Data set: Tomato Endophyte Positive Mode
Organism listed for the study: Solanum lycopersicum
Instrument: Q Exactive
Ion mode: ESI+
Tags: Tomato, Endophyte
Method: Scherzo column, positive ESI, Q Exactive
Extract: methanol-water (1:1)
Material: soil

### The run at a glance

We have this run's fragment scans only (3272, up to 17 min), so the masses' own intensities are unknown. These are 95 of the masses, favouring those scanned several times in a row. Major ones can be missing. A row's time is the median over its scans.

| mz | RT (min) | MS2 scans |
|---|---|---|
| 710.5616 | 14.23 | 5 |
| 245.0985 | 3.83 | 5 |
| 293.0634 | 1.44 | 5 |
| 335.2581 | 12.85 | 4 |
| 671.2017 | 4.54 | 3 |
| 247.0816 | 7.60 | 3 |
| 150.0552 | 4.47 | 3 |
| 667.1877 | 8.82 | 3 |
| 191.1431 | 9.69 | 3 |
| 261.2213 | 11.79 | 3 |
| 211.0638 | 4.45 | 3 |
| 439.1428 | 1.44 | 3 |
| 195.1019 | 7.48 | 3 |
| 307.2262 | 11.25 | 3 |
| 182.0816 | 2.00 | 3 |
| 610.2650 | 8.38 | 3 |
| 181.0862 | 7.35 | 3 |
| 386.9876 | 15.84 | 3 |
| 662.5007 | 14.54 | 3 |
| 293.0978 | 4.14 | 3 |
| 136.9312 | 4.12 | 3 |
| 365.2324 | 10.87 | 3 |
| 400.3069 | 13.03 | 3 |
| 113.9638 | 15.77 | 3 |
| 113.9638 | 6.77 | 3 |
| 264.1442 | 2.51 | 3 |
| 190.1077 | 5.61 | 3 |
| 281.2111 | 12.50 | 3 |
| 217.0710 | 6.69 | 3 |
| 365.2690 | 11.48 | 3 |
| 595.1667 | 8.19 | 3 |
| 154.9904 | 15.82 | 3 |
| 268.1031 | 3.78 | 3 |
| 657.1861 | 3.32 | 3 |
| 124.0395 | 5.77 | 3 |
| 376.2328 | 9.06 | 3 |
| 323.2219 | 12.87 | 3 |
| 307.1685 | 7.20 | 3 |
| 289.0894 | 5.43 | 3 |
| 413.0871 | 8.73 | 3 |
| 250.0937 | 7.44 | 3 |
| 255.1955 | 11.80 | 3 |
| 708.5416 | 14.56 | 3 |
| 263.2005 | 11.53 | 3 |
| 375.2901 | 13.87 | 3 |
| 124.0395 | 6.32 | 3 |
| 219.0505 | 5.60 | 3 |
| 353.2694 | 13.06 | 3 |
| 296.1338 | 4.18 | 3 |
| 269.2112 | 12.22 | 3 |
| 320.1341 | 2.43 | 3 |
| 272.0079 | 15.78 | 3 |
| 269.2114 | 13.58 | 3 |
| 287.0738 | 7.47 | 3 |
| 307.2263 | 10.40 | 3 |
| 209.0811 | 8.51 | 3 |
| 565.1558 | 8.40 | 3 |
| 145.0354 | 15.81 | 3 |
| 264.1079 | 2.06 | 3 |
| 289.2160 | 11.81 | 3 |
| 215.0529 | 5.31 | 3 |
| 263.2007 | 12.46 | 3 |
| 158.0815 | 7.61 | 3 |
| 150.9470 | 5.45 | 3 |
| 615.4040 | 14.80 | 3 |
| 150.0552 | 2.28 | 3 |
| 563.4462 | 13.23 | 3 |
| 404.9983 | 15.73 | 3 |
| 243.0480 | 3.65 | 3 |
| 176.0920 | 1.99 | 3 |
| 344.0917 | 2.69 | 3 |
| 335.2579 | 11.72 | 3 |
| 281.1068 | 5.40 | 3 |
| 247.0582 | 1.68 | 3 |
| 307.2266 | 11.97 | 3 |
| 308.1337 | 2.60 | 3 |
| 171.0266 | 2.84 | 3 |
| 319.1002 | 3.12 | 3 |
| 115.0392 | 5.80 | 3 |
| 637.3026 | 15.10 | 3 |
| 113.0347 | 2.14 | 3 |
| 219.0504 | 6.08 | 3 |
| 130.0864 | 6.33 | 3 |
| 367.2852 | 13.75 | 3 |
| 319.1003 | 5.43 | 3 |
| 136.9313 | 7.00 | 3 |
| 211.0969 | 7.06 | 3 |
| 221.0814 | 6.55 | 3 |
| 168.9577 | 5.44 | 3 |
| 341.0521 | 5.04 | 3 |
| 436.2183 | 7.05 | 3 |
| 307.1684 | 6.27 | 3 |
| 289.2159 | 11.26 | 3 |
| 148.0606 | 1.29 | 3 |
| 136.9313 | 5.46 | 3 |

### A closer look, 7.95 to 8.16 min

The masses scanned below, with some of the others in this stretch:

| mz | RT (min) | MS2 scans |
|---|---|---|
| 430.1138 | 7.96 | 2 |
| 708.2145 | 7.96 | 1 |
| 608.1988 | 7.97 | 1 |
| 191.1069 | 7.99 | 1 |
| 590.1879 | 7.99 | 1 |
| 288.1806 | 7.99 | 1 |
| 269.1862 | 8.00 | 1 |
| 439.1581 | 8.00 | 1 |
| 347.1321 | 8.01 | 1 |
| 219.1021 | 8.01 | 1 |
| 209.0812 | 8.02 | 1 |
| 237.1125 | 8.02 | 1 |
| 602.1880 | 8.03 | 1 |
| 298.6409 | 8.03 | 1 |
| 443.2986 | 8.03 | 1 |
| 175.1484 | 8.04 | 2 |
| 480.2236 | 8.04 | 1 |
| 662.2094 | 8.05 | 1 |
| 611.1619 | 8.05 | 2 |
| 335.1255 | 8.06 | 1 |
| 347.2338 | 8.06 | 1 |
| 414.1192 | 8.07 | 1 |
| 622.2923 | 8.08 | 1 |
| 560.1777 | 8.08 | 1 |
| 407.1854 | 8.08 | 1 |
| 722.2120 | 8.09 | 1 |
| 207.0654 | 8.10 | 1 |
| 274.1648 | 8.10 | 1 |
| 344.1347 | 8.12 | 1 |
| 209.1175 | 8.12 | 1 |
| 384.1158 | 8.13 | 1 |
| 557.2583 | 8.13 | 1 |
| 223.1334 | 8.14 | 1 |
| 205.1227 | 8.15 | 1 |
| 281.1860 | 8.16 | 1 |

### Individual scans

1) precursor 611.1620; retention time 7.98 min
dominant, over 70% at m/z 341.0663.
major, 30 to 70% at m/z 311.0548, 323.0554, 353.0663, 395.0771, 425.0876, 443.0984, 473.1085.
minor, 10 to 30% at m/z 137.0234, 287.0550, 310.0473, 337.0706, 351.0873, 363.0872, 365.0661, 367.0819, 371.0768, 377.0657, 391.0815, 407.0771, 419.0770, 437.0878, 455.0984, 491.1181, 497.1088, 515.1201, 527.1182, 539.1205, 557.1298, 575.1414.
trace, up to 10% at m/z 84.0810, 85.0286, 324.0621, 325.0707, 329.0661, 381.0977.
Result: Level 3: C27H30O16 | [M+H]+ | Luteolin 6-C-glucoside 8-C-arabinoside or isomer | O=c1cc(-c2ccc(O)c(O)c2)oc2c(C3OC(CO)C(O)C(O)C3O)c(O)c(C3OC(CO)C(O)C(O)C3O)c(O)c12. Belongs to Phenylpropanoids and polyketides / Flavonoids.
Fragment ions:
311.0548: C17H11O6+
323.0554: C18H11O6+
341.0663: C18H13O7+
353.0663: C19H13O7+
367.0819: C20H15O7+
371.0768: C19H15O8+
381.0977: C21H17O7+
443.0984: C22H19O10+
473.1085: C23H21O11+
497.1088: C25H21O11+
527.1182: C26H23O12+
539.1205: C27H23O12+

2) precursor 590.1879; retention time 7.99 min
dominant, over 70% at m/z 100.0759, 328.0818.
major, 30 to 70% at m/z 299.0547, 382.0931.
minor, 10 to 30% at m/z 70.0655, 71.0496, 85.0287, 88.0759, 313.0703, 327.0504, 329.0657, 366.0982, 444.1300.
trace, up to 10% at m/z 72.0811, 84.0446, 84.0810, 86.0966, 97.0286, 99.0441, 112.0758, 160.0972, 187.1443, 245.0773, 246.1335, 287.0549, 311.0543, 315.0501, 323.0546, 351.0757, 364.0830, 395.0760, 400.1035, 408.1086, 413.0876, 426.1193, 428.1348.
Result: Ion formula C28H32NO13+; adduct and structure open. Another ion of the same compound would help confirm this.
Fragment ions:
70.0655: C4H8N+
71.0496: C4H7O+
72.0811: C4H10N+
84.0810: C5H10N+
85.0287: C4H5O2+
86.0966: C5H12N+
88.0759: C4H10NO+
100.0759: C5H10NO+
287.0549: C15H11O6+
299.0547: C16H11O6+
311.0543: C17H11O6+
313.0703: C17H13O6+
315.0501: C16H11O7+
323.0546: C18H11O6+
327.0504: C17H11O7+
328.0818: C17H14NO6+
329.0657: C17H13O7+
364.0830: C20H14NO6+
366.0982: C20H16NO6+
382.0931: C20H16NO7+
395.0760: C21H15O8+
413.0876: C21H17O9+
428.1348: C22H22NO8+
444.1300: C22H22NO9+

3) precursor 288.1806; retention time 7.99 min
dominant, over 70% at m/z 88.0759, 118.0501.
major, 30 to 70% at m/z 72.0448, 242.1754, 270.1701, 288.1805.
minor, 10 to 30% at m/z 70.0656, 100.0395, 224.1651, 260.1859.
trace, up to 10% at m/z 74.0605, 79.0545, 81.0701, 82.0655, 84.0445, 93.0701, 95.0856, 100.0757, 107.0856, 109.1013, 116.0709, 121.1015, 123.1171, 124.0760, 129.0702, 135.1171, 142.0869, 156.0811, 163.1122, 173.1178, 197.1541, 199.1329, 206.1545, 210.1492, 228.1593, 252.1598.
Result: C14H26NO5+; most likely C14H25NO5 as [M+H]+. No structure assigned. Likely class: Carboxylic acids and derivatives.
Fragment ions:
70.0656: C4H8N+
72.0448: C3H6NO+
81.0701: C6H9+
88.0759: C4H10NO+
100.0395: C4H6NO2+
118.0501: C4H8NO3+
124.0760: C7H10NO+
135.1171: C10H15+
156.0811: C11H10N+
224.1651: C13H22NO2+ loss of CH2O2 + H2O
242.1754: C13H24NO3+ loss of CH2O2
252.1598: C14H22NO3+ loss of 2 H2O
260.1859: C13H26NO4+ loss of CO
270.1701: C14H24NO4+ loss of H2O
288.1805: precursor

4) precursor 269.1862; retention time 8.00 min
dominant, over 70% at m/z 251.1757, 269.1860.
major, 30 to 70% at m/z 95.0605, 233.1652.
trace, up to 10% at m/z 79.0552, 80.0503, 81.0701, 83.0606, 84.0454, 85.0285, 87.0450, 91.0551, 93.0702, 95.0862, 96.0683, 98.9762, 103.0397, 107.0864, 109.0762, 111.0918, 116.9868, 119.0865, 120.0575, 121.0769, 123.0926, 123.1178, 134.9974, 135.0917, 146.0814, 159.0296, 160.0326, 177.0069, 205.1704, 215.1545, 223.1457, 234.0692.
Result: C14H25N2O3+; most likely C14H24N2O3 as [M+H]+. No structure assigned.
Fragment ions:
81.0701: C6H9+
95.0605: C5H7N2+
121.0769: C7H9N2+
135.0917: C8H11N2+
146.0814: C6H12NO3+
233.1652: C14H21N2O+ loss of 2 H2O
251.1757: C14H23N2O2+ loss of H2O
269.1860: precursor

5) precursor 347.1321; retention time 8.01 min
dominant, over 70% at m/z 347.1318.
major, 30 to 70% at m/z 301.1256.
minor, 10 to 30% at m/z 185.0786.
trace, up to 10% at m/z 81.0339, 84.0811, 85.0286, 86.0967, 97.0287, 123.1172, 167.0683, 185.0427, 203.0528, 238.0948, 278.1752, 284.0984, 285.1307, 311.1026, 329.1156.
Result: C13H24NaO9+; most likely C13H24O9 as [M+Na]+. No structure assigned.
Chance of each structure for C13H24O9 [M+Na]+:
0.11 O=C(O)C(O)CCCCCOC1OC(CO)C(O)C(O)C1O (in silico)
0.89 none of these
Fragment ions:
85.0286: C4H5O2+
167.0683: C7H12NaO3+
185.0427: C6H10NaO5+
185.0786: C7H14NaO4+
203.0528: C6H12NaO6+
285.1307: C12H22NaO6+ loss of CH2O3
301.1256: C12H22NaO7+ loss of CH2O2
347.1318: precursor

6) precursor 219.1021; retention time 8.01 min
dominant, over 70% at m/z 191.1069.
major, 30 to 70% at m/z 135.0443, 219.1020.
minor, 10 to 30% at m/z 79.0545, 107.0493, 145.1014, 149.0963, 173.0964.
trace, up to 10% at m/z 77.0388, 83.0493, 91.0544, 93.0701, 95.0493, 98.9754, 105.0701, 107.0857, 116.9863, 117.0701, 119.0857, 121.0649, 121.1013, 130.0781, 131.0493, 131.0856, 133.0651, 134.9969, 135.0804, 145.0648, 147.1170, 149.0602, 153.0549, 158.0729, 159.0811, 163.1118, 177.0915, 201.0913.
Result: Ion formula C13H15O3+; adduct and structure open.
Fragment ions:
79.0545: C6H7+
91.0544: C7H7+
93.0701: C7H9+
95.0493: C6H7O+
105.0701: C8H9+
107.0493: C7H7O+
107.0857: C8H11+
117.0701: C9H9+
119.0857: C9H11+
121.0649: C8H9O+ loss of C5H6O2
131.0856: C10H11+ loss of C3H4O3
135.0443: C8H7O2+ loss of C5H8O
145.1014: C11H13+ loss of C2H2O3
149.0963: C10H13O+ loss of C3H2O2
163.1118: C11H15O+ loss of C2O2
173.0964: C12H13O+ loss of CH2O2
191.1069: C12H15O2+ loss of CO
219.1020: precursor

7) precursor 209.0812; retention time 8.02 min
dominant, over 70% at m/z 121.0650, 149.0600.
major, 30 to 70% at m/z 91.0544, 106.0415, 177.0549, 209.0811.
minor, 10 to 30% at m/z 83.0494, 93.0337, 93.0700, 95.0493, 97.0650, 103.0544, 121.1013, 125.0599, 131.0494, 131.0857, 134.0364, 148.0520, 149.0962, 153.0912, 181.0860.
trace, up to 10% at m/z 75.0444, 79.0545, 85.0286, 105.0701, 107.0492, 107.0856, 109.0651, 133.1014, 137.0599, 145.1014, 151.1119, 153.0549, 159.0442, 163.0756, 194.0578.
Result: Ion formula C11H13O4+; adduct and structure open.
Fragment ions:
75.0444: C3H7O2+
79.0545: C6H7+
83.0494: C5H7O+
85.0286: C4H5O2+
91.0544: C7H7+
93.0337: C6H5O+
93.0700: C7H9+
95.0493: C6H7O+
97.0650: C6H9O+
103.0544: C8H7+
105.0701: C8H9+
106.0415: C7H6O+•
107.0492: C7H7O+
107.0856: C8H11+
109.0651: C7H9O+
121.0650: C8H9O+ loss of C3H4O3
125.0599: C7H9O2+ loss of C4H4O2
131.0494: C9H7O+ loss of C2H6O3
131.0857: C10H11+ loss of CH2O4
134.0364: C8H6O2+•
137.0599: C8H9O2+ loss of C3H4O2
148.0520: C9H8O2+•
149.0600: C9H9O2+ loss of C2H4O2
153.0549: C8H9O3+ loss of C3H4O
153.0912: C9H13O2+ loss of C2O2
159.0442: C10H7O2+
163.0756: C10H11O2+ loss of CH2O2
177.0549: C10H9O3+ loss of CH4O
181.0860: C10H13O3+ loss of CO
209.0811: precursor

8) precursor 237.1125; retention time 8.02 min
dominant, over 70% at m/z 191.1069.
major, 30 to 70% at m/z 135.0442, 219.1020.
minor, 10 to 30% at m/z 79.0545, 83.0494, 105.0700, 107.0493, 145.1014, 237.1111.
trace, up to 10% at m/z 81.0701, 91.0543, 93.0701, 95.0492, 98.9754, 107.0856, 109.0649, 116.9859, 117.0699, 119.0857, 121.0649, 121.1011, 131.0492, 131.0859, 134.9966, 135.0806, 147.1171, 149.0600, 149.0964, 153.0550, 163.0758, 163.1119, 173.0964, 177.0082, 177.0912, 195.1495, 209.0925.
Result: C13H17O4+; most likely C13H16O4 as [M+H]+. No structure assigned.
Chance of each structure for C13H16O4 [M+H]+:
0.21 CC1(C)CC(=O)C2=C(C1)OC1OC(=O)CC21C
0.14 Cc1oc2c(c1CC(=O)O)C(=O)CC(C)(C)C2
0.10 CC1(C)CC(=O)C2=C(C1)OC1(C)OC(=O)CC21
0.05 CC1(C)CCC(=O)C2=C1C(=O)C(CC(=O)O)C2
0.03 CC1(C)CC(=O)C2=C(C1)OC1(CCC(=O)O1)C2
0.47 none of these
Fragment ions:
79.0545: C6H7+
81.0701: C6H9+
83.0494: C5H7O+
91.0543: C7H7+
93.0701: C7H9+
105.0700: C8H9+
107.0493: C7H7O+
107.0856: C8H11+
109.0649: C7H9O+
117.0699: C9H9+
119.0857: C9H11+
121.0649: C8H9O+
131.0859: C10H11+
135.0442: C8H7O2+
135.0806: C9H11O+
145.1014: C11H13+ loss of C2H4O4
147.1171: C11H15+ loss of C2H2O4
149.0964: C10H13O+ loss of C3H4O3
153.0550: C8H9O3+ loss of C5H8O
163.1119: C11H15O+ loss of C2H2O3
173.0964: C12H13O+ loss of CH2O2 + H2O
177.0912: C11H13O2+ loss of C2H4O2
191.1069: C12H15O2+ loss of CH2O2
219.1020: C13H15O3+ loss of H2O
237.1111: precursor

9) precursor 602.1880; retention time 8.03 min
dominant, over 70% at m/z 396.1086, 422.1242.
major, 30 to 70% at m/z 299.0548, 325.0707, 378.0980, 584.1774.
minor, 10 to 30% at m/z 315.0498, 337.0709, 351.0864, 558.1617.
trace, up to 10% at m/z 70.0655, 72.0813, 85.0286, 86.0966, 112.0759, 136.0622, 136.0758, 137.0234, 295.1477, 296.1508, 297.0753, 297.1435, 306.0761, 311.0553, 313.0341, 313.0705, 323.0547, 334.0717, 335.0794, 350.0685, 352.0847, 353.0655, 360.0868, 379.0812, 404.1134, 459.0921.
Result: Ion formula probably C29H32NO13+.
Fragment ions:
136.0758: C8H10NO+
296.1508: C15H22NO5+
299.0548: C16H11O6+
313.0705: C17H13O6+
315.0498: C16H11O7+
325.0707: C18H13O6+
337.0709: C19H13O6+
351.0864: C20H15O6+
353.0655: C19H13O7+
378.0980: C21H16NO6+
379.0812: C21H15O7+
396.1086: C21H18NO7+
404.1134: C23H18NO6+
422.1242: C23H20NO7+
558.1617: C27H28NO12+ loss of C2H4O
584.1774: C29H30NO12+ loss of H2O

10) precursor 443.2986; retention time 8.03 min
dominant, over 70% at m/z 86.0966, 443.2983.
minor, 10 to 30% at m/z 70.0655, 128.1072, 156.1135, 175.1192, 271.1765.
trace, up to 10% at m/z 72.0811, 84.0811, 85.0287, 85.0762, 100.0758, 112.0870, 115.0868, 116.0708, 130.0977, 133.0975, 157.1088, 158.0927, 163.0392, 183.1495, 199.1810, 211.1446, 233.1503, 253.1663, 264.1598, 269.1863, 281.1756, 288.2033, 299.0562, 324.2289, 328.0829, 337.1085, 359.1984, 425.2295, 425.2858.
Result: C20H39N6O5+; most likely C20H38N6O5 as [M+H]+. No structure assigned.
Fragment ions:
70.0655: C4H8N+
86.0966: C5H12N+
112.0870: C5H10N3+
115.0868: C5H11N2O+
116.0708: C5H10NO2+
128.1072: C7H14NO+
156.1135: C7H14N3O+
158.0927: C6H12N3O2+
163.0392: C9H7O3+
175.1192: C6H15N4O2+
183.1495: C10H19N2O+
211.1446: C11H19N2O2+
271.1765: C12H23N4O3+
443.2983: precursor

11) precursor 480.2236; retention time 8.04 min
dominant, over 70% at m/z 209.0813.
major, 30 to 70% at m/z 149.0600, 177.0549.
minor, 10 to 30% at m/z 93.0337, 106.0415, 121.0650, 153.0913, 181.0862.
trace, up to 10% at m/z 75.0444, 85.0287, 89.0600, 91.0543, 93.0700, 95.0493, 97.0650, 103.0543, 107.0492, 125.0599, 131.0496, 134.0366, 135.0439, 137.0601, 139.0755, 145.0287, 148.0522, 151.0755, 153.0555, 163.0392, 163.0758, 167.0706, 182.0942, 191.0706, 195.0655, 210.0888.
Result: C24H34NO9+; most likely C24H30O9 as [M+NH4]+. No structure assigned.
Fragment ions:
91.0543: C7H7+
93.0337: C6H5O+
93.0700: C7H9+
106.0415: C7H6O+•
121.0650: C8H9O+
125.0599: C7H9O2+
149.0600: C9H9O2+
153.0913: C9H13O2+
167.0706: C9H11O3+
177.0549: C10H9O3+
181.0862: C10H13O3+
209.0813: C11H13O4+

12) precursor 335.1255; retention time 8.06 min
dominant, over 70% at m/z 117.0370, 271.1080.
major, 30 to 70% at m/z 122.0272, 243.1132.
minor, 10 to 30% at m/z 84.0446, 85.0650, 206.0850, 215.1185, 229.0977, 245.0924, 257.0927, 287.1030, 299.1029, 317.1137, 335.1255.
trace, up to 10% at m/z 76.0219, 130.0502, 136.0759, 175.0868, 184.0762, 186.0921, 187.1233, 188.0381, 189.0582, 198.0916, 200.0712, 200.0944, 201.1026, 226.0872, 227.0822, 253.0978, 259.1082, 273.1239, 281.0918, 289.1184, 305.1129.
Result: C16H19N2O6+; most likely C16H18N2O6 as [M+H]+. No structure assigned.
Fragment ions:
84.0446: C4H6NO+
85.0650: C5H9O+
130.0502: C5H8NO3+
175.0868: C10H11N2O+
184.0762: C12H10NO+
198.0916: C13H12NO+
200.0712: C12H10NO2+
201.1026: C12H13N2O+
206.0850: C14H10N2+•
215.1185: C13H15N2O+
226.0872: C14H12NO2+
227.0822: C13H11N2O2+
229.0977: C13H13N2O2+
243.1132: C14H15N2O2+ loss of C2H4O4
245.0924: C13H13N2O3+ loss of C3H6O3
257.0927: C14H13N2O3+ loss of C2H6O3
259.1082: C14H15N2O3+ loss of C2H4O3
271.1080: C15H15N2O3+ loss of CH2O2 + H2O
273.1239: C15H17N2O3+ loss of CH2O3
281.0918: C16H13N2O3+ loss of 3 H2O
287.1030: C15H15N2O4+ loss of CH4O2
289.1184: C15H17N2O4+ loss of CH2O2
299.1029: C16H15N2O4+ loss of 2 H2O
305.1129: C15H17N2O5+ loss of CH2O
317.1137: C16H17N2O5+ loss of H2O
335.1255: precursor

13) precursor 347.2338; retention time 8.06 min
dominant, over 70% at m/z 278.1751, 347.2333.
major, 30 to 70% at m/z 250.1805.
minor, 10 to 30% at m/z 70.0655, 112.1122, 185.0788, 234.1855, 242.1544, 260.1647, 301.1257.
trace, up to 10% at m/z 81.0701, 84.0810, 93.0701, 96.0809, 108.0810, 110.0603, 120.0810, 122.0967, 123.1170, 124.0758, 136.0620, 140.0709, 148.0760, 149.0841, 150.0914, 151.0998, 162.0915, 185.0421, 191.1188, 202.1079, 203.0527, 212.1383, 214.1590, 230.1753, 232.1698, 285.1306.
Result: Small ions: 136.0620 C5H6N5+, 124.0758 C7H10NO+, 122.0967 C8H12N+, 120.0810 C8H10N+, 112.1122 C7H14N+, 84.0810 C5H10N+, 81.0701 C6H9+, 70.0655 C4H8N+. Formula candidates: C20H31N2O3+ 0.22.

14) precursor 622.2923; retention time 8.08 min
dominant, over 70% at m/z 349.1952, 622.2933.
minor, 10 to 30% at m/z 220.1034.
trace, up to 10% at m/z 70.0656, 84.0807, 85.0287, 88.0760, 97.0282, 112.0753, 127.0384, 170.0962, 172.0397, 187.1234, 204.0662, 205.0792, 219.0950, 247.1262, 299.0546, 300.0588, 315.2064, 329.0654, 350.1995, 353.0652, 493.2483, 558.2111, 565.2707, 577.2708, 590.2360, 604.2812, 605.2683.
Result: No annotation.

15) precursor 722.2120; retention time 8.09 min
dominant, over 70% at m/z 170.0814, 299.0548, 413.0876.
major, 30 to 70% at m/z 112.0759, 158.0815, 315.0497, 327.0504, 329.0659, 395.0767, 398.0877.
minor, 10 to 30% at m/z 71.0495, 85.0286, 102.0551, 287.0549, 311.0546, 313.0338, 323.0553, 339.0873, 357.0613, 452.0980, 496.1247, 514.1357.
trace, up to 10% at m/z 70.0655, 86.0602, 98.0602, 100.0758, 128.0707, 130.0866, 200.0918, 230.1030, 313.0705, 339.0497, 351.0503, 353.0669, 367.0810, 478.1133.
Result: Small ions: 170.0814 C8H12NO3+, 158.0815 C7H12NO3+, 130.0866 C6H12NO2+, 128.0707 C6H10NO2+, 112.0759 C6H10NO+, 102.0551 C4H8NO2+, 100.0758 C5H10NO+, 98.0602 C5H8NO+, 86.0602 C4H8NO+, 85.0286 C4H5O2+, 71.0495 C4H7O+, 70.0655 C4H8N+.

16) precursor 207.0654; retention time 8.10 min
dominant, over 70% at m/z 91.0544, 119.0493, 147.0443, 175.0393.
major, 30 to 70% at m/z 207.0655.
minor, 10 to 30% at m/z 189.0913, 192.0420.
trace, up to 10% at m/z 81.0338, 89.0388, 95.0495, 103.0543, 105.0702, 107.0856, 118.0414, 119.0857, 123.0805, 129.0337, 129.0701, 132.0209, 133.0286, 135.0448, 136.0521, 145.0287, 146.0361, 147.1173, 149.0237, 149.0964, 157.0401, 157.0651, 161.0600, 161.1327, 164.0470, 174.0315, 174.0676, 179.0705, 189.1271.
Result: Ion formula C11H11O4+; adduct and structure open. Likely class: Cinnamic acids and derivatives.
Fragment ions:
91.0544: C7H7+
119.0493: C8H7O+ loss of C3H4O3
129.0701: C10H9+ loss of CH2O4
147.0443: C9H7O2+ loss of C2H4O2
149.0237: C8H5O3+ loss of C3H6O
175.0393: C10H7O3+ loss of CH4O
179.0705: C10H11O3+ loss of CO
192.0420: C10H8O4+•
207.0655: precursor

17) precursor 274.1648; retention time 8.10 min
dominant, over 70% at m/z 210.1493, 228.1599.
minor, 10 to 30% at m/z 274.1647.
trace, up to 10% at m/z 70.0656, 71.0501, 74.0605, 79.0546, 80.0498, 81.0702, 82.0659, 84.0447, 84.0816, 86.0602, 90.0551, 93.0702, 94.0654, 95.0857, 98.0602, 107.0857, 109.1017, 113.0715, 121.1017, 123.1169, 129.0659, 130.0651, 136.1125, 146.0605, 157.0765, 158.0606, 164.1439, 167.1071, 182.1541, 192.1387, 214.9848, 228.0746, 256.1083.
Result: C13H24NO5+; most likely C13H23NO5 as [M+H]+. No structure assigned.
Fragment ions:
80.0498: C5H6N+
81.0702: C6H9+
136.1125: C9H14N+
192.1387: C12H18NO+
210.1493: C12H20NO2+ loss of CH2O2 + H2O
228.1599: C12H22NO3+ loss of CH2O2
274.1647: precursor

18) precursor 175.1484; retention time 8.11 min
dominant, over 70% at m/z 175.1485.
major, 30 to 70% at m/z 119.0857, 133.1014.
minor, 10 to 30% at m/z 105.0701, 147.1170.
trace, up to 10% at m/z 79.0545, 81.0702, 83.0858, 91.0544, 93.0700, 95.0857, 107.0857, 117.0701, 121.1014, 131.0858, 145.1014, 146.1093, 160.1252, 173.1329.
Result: Ion formula C13H19+; adduct and structure open.
Fragment ions:
81.0702: C6H9+ loss of C7H10
83.0858: C6H11+ loss of C7H8
91.0544: C7H7+ loss of C6H12
95.0857: C7H11+ loss of C6H8
105.0701: C8H9+ loss of C5H10
107.0857: C8H11+ loss of C5H8
119.0857: C9H11+ loss of C4H8
145.1014: C11H13+ loss of C2H6
147.1170: C11H15+ loss of C2H4
175.1485: precursor

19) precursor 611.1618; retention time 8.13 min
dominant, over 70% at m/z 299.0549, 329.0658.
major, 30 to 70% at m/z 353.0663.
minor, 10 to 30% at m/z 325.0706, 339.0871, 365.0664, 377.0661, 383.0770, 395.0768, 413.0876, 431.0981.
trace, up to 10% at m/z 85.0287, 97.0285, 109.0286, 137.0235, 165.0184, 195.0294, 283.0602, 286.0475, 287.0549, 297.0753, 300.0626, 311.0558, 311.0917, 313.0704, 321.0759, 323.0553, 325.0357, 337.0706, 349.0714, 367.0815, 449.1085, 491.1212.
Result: Ion formula C27H31O16+; adduct and structure open. Likely class: Flavonoids.
Fragment ions:
283.0602: C16H11O5+
287.0549: C15H11O6+
297.0753: C17H13O5+
299.0549: C16H11O6+
311.0558: C17H11O6+
325.0706: C18H13O6+
329.0658: C17H13O7+
339.0871: C19H15O6+
353.0663: C19H13O7+
383.0770: C20H15O8+
413.0876: C21H17O9+
431.0981: C21H19O10+
449.1085: C21H21O11+

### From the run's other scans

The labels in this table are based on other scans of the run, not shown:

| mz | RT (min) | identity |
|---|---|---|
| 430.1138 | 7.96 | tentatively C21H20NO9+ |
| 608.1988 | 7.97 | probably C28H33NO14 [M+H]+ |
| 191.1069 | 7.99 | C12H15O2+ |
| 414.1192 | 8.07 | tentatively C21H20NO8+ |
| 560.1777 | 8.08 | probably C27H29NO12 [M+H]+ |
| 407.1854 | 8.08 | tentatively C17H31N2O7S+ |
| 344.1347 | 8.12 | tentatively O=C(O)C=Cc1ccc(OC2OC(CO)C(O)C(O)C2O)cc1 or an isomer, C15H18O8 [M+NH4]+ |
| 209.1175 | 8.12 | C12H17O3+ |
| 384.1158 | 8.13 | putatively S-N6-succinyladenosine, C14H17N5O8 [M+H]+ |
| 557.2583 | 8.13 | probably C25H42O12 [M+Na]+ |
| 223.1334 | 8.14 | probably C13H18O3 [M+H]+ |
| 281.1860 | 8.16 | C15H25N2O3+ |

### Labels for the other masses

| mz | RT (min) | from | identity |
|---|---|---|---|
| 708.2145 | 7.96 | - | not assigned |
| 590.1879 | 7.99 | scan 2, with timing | probably [M+H-H2O]+ of the molecule that gives 608.1988 (C28H33NO14) |
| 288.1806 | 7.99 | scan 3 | probably C14H25NO5 [M+H]+ |
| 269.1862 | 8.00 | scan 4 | probably C14H24N2O3 [M+H]+ |
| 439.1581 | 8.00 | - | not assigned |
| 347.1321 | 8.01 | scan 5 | probably C13H24O9 [M+Na]+ |
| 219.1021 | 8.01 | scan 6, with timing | probably [M+H-H2O]+ of the molecule that gives 237.1125 (C13H16O4) |
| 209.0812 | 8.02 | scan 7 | C11H13O4+ |
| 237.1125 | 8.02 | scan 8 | probably C13H16O4 [M+H]+ |
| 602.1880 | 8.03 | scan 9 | tentatively C29H32NO13+ |
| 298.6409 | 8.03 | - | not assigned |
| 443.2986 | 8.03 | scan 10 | probably C20H38N6O5 [M+H]+ |
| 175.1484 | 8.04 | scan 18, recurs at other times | C13H19+ (perhaps background, or a peak's tail) |
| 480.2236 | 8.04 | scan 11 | probably C24H30O9 [M+NH4]+ |
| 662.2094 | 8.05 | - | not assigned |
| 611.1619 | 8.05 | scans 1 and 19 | tentatively Luteolin 6-C-glucoside 8-C-arabinoside or an isomer, C27H30O16 [M+H]+ |
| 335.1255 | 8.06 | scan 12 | probably C16H18N2O6 [M+H]+ |
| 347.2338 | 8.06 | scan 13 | not assigned |
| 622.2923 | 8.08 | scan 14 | not assigned |
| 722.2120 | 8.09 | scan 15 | not assigned |
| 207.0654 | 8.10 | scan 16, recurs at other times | C11H11O4+ (perhaps background, or a peak's tail) |
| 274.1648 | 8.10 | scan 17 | probably C13H23NO5 [M+H]+ |
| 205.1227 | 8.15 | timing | probably [M+H-H2O]+ of the molecule that gives 223.1334 (C13H18O3) |

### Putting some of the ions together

- At 7.97 min, 2 masses probably come from one molecule, C28H33NO14: 608.1988 [M+H]+ and 590.1879 [M+H-H2O]+.
- At 8.02 min, 2 masses probably come from one molecule, C13H16O4: 237.1125 [M+H]+ and 219.1021 [M+H-H2O]+.
- At 8.14 min, 2 masses probably come from one molecule, C13H18O3: 223.1334 [M+H]+ and 205.1227 [M+H-H2O]+.